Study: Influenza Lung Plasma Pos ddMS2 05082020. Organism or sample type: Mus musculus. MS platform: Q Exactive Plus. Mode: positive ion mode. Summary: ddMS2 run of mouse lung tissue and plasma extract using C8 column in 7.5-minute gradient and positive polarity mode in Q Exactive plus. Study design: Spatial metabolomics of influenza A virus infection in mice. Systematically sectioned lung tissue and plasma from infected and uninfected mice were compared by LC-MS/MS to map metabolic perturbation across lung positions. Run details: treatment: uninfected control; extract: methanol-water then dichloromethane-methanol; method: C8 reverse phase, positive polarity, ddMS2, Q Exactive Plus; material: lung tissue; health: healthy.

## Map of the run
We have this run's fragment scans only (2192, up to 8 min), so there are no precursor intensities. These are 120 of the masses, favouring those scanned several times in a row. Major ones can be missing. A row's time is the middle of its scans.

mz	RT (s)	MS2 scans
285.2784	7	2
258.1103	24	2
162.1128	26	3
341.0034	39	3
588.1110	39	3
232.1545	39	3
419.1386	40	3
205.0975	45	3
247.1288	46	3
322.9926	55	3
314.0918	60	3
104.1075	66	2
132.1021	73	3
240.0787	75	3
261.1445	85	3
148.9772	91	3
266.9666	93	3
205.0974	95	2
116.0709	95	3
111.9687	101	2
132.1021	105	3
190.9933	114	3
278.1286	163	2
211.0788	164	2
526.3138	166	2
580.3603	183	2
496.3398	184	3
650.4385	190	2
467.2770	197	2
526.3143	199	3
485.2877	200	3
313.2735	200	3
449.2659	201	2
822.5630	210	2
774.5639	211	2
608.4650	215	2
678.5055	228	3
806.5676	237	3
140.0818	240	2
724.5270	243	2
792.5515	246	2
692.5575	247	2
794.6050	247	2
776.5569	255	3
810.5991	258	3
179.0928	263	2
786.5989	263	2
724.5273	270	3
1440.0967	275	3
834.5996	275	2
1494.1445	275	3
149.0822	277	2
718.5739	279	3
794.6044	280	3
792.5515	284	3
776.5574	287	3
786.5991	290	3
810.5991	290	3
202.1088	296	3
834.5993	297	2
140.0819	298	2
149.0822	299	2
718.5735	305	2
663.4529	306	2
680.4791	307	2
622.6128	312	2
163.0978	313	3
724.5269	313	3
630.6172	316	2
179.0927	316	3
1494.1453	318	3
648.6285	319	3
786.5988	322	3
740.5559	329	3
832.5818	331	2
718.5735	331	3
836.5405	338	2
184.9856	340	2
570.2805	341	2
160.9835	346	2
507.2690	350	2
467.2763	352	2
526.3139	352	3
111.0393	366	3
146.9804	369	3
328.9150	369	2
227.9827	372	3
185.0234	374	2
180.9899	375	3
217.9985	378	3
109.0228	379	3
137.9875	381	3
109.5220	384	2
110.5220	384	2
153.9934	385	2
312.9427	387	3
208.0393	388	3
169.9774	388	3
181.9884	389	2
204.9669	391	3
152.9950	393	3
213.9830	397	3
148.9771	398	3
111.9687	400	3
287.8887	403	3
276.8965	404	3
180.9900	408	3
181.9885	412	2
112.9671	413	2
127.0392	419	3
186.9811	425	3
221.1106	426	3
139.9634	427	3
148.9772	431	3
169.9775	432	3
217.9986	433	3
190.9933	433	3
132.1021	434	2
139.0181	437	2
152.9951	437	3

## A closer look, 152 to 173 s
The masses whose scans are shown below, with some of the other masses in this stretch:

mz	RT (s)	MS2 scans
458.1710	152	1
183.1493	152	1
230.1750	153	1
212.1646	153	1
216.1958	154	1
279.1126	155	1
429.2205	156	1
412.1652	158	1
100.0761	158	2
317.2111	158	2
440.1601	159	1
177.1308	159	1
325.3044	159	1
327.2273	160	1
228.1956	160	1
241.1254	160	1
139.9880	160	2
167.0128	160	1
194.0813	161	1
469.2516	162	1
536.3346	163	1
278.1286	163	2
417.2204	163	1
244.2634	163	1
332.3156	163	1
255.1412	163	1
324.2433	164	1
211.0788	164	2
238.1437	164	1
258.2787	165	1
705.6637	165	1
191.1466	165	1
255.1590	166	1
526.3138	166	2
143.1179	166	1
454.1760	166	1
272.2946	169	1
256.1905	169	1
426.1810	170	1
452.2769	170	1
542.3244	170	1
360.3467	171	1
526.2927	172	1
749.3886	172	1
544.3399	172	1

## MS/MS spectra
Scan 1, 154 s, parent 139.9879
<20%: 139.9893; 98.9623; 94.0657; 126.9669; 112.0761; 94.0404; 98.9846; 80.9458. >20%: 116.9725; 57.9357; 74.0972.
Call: Likely inorganic or metal-containing ion. (p = 0.80)

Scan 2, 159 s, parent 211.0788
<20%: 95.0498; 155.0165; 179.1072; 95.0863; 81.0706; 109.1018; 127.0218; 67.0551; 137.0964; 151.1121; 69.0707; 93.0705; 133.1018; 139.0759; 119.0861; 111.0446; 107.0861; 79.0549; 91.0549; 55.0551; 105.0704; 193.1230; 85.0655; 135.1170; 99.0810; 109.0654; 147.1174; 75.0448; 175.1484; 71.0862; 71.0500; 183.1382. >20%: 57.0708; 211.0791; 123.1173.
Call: Ion formula probably C11H15O2S+. (p = 0.51).
Fragment ions:
57.0708: C4H9+
67.0551: C5H7+
69.0707: C5H9+
81.0706: C6H9+
93.0705: C7H9+
95.0498: C6H7O+
95.0863: C7H11+
107.0861: C8H11+
109.1018: C8H13+
111.0446: C6H7O2+
119.0861: C9H11+ (loss of C2H4O2S)
123.1173: C9H15+ (loss of C2O2S)
127.0218: C6H7OS+ (loss of C5H8O)
133.1018: C10H13+ (loss of CH2O2S)
137.0964: C9H13O+ (loss of C2H2OS)
139.0759: C8H11O2+ (loss of C3H4S)
151.1121: C10H15O+ (loss of COS)
155.0165: C7H7O2S+ (loss of C4H8)
179.1072: C11H15O2+ (loss of S)
211.0791: C11H15O2S+ (precursor)

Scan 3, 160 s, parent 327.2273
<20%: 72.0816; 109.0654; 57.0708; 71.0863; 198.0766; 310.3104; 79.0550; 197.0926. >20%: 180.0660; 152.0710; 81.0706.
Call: Likely formula C17H27NO4 ([M+NH4]+, ion C17H31N2O4+). Much of the strong signal is not assigned to this ion.

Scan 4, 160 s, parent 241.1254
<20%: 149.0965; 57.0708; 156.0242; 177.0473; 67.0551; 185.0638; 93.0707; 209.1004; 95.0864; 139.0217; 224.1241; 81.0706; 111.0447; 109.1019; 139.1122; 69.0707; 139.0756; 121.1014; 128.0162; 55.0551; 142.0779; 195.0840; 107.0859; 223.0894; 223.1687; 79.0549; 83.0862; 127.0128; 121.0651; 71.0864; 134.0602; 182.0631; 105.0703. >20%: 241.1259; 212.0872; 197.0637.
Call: Ion formula probably C13H21O2S+. (p = 0.69).
Fragment ions:
55.0551: C4H7+
57.0708: C4H9+
67.0551: C5H7+
69.0707: C5H9+
71.0864: C5H11+
79.0549: C6H7+
81.0706: C6H9+
83.0862: C6H11+
93.0707: C7H9+
95.0864: C7H11+
105.0703: C8H9+
107.0859: C8H11+
109.1019: C8H13+
111.0447: C6H7O2+
121.0651: C8H9O+
121.1014: C9H13+
139.0217: C7H7OS+
139.0756: C8H11O2+
139.1122: C9H15O+
142.0779: C11H10+•
149.0965: C10H13O+ (loss of C3H8OS)
156.0242: C7H8O2S+•
185.0638: C9H13O2S+ (loss of C4H8)
195.0840: C11H15OS+ (loss of C2H6O)
197.0637: C10H13O2S+ (loss of C3H8)
209.1004: C12H17OS+ (loss of CH4O)
212.0872: C11H16O2S+•
224.1241: C13H20OS+•
241.1259: C13H21O2S+ (precursor)

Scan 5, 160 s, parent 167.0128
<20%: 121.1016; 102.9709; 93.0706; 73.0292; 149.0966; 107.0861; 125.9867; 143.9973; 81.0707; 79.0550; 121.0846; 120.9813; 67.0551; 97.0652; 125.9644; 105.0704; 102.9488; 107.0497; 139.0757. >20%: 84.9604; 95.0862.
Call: Reads as calcium adduct ion (CaC5H7N2O2+). (p = 0.76)

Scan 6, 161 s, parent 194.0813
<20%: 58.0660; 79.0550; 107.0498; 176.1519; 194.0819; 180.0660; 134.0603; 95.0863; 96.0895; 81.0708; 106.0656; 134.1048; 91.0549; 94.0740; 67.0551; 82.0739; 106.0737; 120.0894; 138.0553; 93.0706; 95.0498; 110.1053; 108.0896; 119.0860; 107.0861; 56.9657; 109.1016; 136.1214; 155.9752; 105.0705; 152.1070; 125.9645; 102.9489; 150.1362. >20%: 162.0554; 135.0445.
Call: Ion formula C10H12NO3+; adduct and structure open. (p = 1.00).
Fragment ions:
58.0660: C3H8N+
67.0551: C5H7+
79.0550: C6H7+
81.0708: C6H9+
91.0549: C7H7+
95.0863: C7H11+ (loss of C3HNO3)
106.0656: C7H8N+ (loss of C3H4O3)
107.0498: C7H7O+ (loss of C3H5NO2)
134.0603: C8H8NO+ (loss of C2H4O2)
135.0445: C8H7O2+ (loss of C2H5NO)
162.0554: C9H8NO2+ (loss of CH4O)
180.0660: C9H10NO3+ (loss of CH2)
194.0819: C10H12NO3+ (precursor)

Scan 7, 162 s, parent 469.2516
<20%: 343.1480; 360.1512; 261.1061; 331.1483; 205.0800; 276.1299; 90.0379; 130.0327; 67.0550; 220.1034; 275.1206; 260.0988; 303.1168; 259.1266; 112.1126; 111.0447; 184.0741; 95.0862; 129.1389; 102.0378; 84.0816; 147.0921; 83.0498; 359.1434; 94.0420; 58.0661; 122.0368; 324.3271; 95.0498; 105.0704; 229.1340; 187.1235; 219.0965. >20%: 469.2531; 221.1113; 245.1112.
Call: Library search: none. Formula candidates: C27H37N2O3S+, score 0.65. The first would be C27H36N2O3S as [M+H]+. Assuming C27H37N2O3S+: fragment formulas: 343.1480 C19H23N2O2S+, 331.1483 C18H23N2O2S+, 303.1168 C16H19N2O2S+, 275.1206 C18H15N2O+, 261.1061 C14H17N2OS+, 259.1266 C15H19N2S+, 245.1112 C14H17N2S+, 221.1113 C12H17N2S+, 205.0800 C11H13N2S+, 130.0327 C5H8NOS+, 112.1126 C7H14N+, 111.0447 C6H7O2+, 90.0379 C3H8NS+, 67.0550 C5H7+.

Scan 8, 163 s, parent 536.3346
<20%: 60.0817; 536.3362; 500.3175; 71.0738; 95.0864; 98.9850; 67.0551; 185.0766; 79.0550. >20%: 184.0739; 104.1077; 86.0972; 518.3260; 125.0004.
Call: A weak lead: LPC 18:2;O, C26H50NO8P, [M+H]+. (p = 0.94).
Fragment ions:
60.0817: C3H10N+
86.0972: C5H12N+
104.1077: C5H14NO+
125.0004: C2H6O4P+
184.0739: C5H15NO4P+
500.3175: C26H47NO6P+ (loss of 2 H2O)
518.3260: C26H49NO7P+ (loss of H2O)
536.3362: C26H51NO8P+ (precursor)

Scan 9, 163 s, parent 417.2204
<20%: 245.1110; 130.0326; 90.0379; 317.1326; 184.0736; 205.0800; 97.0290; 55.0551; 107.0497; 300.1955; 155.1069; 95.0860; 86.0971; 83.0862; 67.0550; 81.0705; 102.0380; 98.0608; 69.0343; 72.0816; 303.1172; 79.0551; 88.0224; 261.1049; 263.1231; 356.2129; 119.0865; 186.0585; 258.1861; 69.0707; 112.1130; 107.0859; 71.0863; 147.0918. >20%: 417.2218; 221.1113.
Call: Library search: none. Formula candidates: C23H33N2O3S+, score 0.69. The first would be C23H32N2O3S as [M+H]+. Assuming C23H33N2O3S+: assigned product ions: 317.1326 C17H21N2O2S+, 303.1172 C16H19N2O2S+, 263.1231 C14H19N2OS+, 245.1110 C14H17N2S+, 221.1113 C12H17N2S+, 205.0800 C11H13N2S+, 186.0585 C8H12NO2S+, 155.1069 C9H15O2+, 130.0326 C5H8NOS+, 119.0865 C9H11+, 107.0497 C7H7O+, 102.0380 C4H8NS+, 98.0608 C5H8NO+, 97.0290 C5H5O2+, 95.0860 C7H11+, 90.0379 C3H8NS+, 88.0224 C3H6NS+, 86.0971 C5H12N+, 83.0862 C6H11+, 81.0705 C6H9+, 79.0551 C6H7+, 72.0816 C4H10N+, 69.0343 C4H5O+, 67.0550 C5H7+, 55.0551 C4H7+.

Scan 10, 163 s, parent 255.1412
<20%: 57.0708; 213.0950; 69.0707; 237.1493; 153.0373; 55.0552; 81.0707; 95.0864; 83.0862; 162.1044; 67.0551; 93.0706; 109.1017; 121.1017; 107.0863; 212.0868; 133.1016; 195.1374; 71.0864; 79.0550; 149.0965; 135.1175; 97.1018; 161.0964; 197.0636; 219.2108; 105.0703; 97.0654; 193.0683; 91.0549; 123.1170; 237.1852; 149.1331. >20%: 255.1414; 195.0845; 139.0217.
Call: Ion formula probably C14H23O2S+. (p = 0.88).
Fragment ions:
55.0552: C4H7+
57.0708: C4H9+
67.0551: C5H7+
69.0707: C5H9+
71.0864: C5H11+
79.0550: C6H7+
81.0707: C6H9+
83.0862: C6H11+
91.0549: C7H7+
93.0706: C7H9+
95.0864: C7H11+
97.0654: C6H9O+
97.1018: C7H13+
105.0703: C8H9+
107.0863: C8H11+
109.1017: C8H13+
121.1017: C9H13+
123.1170: C9H15+
133.1016: C10H13+
135.1175: C10H15+
139.0217: C7H7OS+
149.0965: C10H13O+
149.1331: C11H17+
153.0373: C8H9OS+
161.0964: C11H13O+
162.1044: C11H14O+•
193.0683: C11H13OS+
195.0845: C11H15OS+ (loss of C3H8O)
197.0636: C10H13O2S+ (loss of C4H10)
212.0868: C11H16O2S+•
213.0950: C11H17O2S+ (loss of C3H6)
255.1414: C14H23O2S+ (precursor)

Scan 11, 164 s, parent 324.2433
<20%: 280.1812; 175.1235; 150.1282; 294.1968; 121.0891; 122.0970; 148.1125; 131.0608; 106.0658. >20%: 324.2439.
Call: Ion formula C21H30N3+; adduct and structure open. (p = 0.91). Class: Benzene and substituted derivatives.
Fragment ions:
122.0970: C8H12N+
150.1282: C10H16N+
175.1235: C11H15N2+
280.1812: C18H22N3+ (loss of C3H8)
294.1968: C19H24N3+ (loss of C2H6)
324.2439: C21H30N3+ (precursor)

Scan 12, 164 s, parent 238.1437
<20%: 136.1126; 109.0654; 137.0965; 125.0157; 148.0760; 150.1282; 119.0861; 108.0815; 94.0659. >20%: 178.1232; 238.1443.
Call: Likely formula C13H19NO3 ([M+H]+, ion C13H20NO3+). (p = 0.88). Class: Azoles.
Fragment ions:
109.0654: C7H9O+
136.1126: C9H14N+
137.0965: C9H13O+
178.1232: C11H16NO+ (loss of C2H4O2)
238.1443: C13H20NO3+ (precursor)

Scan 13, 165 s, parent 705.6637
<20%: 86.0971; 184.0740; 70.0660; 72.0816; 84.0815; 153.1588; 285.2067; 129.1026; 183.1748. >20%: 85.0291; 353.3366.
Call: Possibly a dimer of the ion at 353.3366. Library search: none. Formula: undetermined. Fragments with one fitting formula: 86.0971 C5H12N+, 85.0291 C4H5O2+, 84.0815 C5H10N+, 72.0816 C4H10N+, 70.0660 C4H8N+.

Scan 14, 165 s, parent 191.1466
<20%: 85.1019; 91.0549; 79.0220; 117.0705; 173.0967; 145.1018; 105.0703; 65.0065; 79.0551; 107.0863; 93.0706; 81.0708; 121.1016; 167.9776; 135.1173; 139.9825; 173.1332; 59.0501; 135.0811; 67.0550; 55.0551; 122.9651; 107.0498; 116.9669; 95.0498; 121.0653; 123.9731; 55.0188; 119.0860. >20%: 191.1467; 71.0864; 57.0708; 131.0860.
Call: Likely formula C10H22OS ([M+H]+, ion C10H23OS+). (p = 0.87).
Fragment ions:
57.0708: C4H9+
65.0065: CH5OS+
71.0864: C5H11+
79.0220: C2H7OS+
85.1019: C6H13+
191.1467: C10H23OS+ (precursor)

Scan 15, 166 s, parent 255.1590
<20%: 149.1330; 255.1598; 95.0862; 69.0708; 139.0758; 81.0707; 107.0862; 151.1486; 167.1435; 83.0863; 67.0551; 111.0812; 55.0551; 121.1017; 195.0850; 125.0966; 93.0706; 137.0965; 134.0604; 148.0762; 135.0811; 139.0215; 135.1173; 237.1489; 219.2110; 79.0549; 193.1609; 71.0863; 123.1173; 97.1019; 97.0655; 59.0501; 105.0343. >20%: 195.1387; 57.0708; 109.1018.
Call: Ion formula C14H23O4+; adduct and structure open. (p = 0.99).
Fragment ions:
55.0551: C4H7+
57.0708: C4H9+
67.0551: C5H7+
69.0708: C5H9+
71.0863: C5H11+
79.0549: C6H7+
81.0707: C6H9+
83.0863: C6H11+
93.0706: C7H9+
95.0862: C7H11+
97.1019: C7H13+
107.0862: C8H11+
109.1018: C8H13+
111.0812: C7H11O+
121.1017: C9H13+
123.1173: C9H15+
125.0966: C8H13O+
135.0811: C9H11O+
135.1173: C10H15+
137.0965: C9H13O+
139.0758: C8H11O2+
149.1330: C11H17+
151.1486: C11H19+
167.1435: C11H19O+ (loss of C3H4O3)
195.1387: C12H19O2+ (loss of C2H4O2)
237.1489: C14H21O3+ (loss of H2O)
255.1598: C14H23O4+ (precursor)

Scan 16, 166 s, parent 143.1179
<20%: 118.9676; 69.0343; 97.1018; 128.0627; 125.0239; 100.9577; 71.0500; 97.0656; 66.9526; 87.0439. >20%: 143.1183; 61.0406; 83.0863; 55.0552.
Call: Ion formula C7H15N2O+; adduct and structure open. Possibly formed in the source. (p = 1.00).
Fragment ions:
55.0552: C4H7+ (loss of C3H8N2O)
69.0343: C4H5O+ (loss of C3H10N2)
71.0500: C4H7O+ (loss of C3H8N2)
83.0863: C6H11+ (loss of CH4N2O)
97.0656: C6H9O+ (loss of CH6N2)
143.1183: C7H15N2O+ (precursor)

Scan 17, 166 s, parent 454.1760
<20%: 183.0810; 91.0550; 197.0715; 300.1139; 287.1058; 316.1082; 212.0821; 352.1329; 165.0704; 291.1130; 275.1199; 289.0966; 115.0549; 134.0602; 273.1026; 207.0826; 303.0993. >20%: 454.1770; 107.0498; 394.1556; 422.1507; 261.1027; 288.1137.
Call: Likely formula C27H23N3O4 ([M+H]+, ion C27H24N3O4+). (p = 0.82).
Fragment ions:
91.0550: C7H7+
107.0498: C7H7O+
165.0704: C13H9+
183.0810: C13H11O+
197.0715: C12H9N2O+
212.0821: C12H10N3O+
261.1027: C17H13N2O+
288.1137: C18H14N3O+
300.1139: C19H14N3O+
352.1329: C19H18N3O4+
394.1556: C25H20N3O2+ (loss of C2H4O2)
422.1507: C26H20N3O3+ (loss of CH4O)
454.1770: C27H24N3O4+ (precursor)
Ranked candidates for C27H23N3O4 [M+H]+:
0.20 COC1(Cc2ccc(O)cc2)N=C2C(Cc3ccccc3)=NC(c3ccc(O)cc3)=CN2C1=O (in silico)
0.80 something else

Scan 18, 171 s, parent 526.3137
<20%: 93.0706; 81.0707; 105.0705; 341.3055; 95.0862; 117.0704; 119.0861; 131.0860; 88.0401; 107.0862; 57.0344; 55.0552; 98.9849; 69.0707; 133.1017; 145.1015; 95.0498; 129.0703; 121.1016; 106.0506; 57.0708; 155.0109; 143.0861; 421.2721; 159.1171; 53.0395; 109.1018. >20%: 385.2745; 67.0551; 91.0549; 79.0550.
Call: Ion formula C24H49NO9P+; adduct and structure open. (p = 0.98). Class: Glycerophospholipids.
Fragment ions:
55.0552: C4H7+
57.0344: C3H5O+
67.0551: C5H7+
69.0707: C5H9+
79.0550: C6H7+
81.0707: C6H9+
88.0401: C3H6NO2+
91.0549: C7H7+
93.0706: C7H9+
95.0862: C7H11+
98.9849: H4O4P+
105.0705: C8H9+
107.0862: C8H11+
117.0704: C9H9+
119.0861: C9H11+
131.0860: C10H11+
133.1017: C10H13+
341.3055: C21H41O3+
385.2745: C18H42O6P+

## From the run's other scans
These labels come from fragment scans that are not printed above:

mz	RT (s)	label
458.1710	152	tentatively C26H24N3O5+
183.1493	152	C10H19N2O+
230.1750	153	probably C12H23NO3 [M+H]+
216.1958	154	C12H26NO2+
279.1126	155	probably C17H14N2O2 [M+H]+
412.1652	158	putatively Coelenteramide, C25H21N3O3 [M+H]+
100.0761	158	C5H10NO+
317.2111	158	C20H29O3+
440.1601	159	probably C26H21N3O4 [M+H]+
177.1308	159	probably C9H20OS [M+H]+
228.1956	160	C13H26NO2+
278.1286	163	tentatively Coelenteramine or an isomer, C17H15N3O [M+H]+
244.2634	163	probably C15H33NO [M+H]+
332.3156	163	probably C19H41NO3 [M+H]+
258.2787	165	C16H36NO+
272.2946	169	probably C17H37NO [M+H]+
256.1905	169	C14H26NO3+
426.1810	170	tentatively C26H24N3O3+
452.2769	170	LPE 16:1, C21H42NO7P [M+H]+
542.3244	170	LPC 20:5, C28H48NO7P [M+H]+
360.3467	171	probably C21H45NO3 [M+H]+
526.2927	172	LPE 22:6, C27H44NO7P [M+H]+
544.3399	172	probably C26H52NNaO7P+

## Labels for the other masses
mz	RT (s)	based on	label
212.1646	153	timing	probably [M+H-H2O]+ of the molecule that gives 230.1750 (C12H23NO3)
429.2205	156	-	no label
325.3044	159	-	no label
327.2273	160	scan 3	probably C17H27NO4 [M+NH4]+ (the spectrum may be mixed)
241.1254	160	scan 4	tentatively C13H21O2S+
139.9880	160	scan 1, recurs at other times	probably an inorganic or metal-containing ion (perhaps background, or a peak's tail)
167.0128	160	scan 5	probably a calcium adduct ion
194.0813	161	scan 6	C10H12NO3+
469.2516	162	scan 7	no label
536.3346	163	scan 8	tentatively LPC 18:2;O, C26H50NO8P [M+H]+
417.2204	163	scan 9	no label
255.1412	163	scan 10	tentatively C14H23O2S+
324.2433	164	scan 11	C21H30N3+
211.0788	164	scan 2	tentatively C11H15O2S+
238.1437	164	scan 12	probably C13H19NO3 [M+H]+
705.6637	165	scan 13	no label
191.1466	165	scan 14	probably C10H22OS [M+H]+
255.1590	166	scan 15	C14H23O4+
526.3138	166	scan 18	C24H49NO9P+
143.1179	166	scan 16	C7H15N2O+
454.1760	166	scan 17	probably C27H23N3O4 [M+H]+
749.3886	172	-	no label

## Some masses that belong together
- At 153 s, 2 masses probably come from one molecule, C12H23NO3: 230.1750 [M+H]+ and 212.1646 [M+H-H2O]+.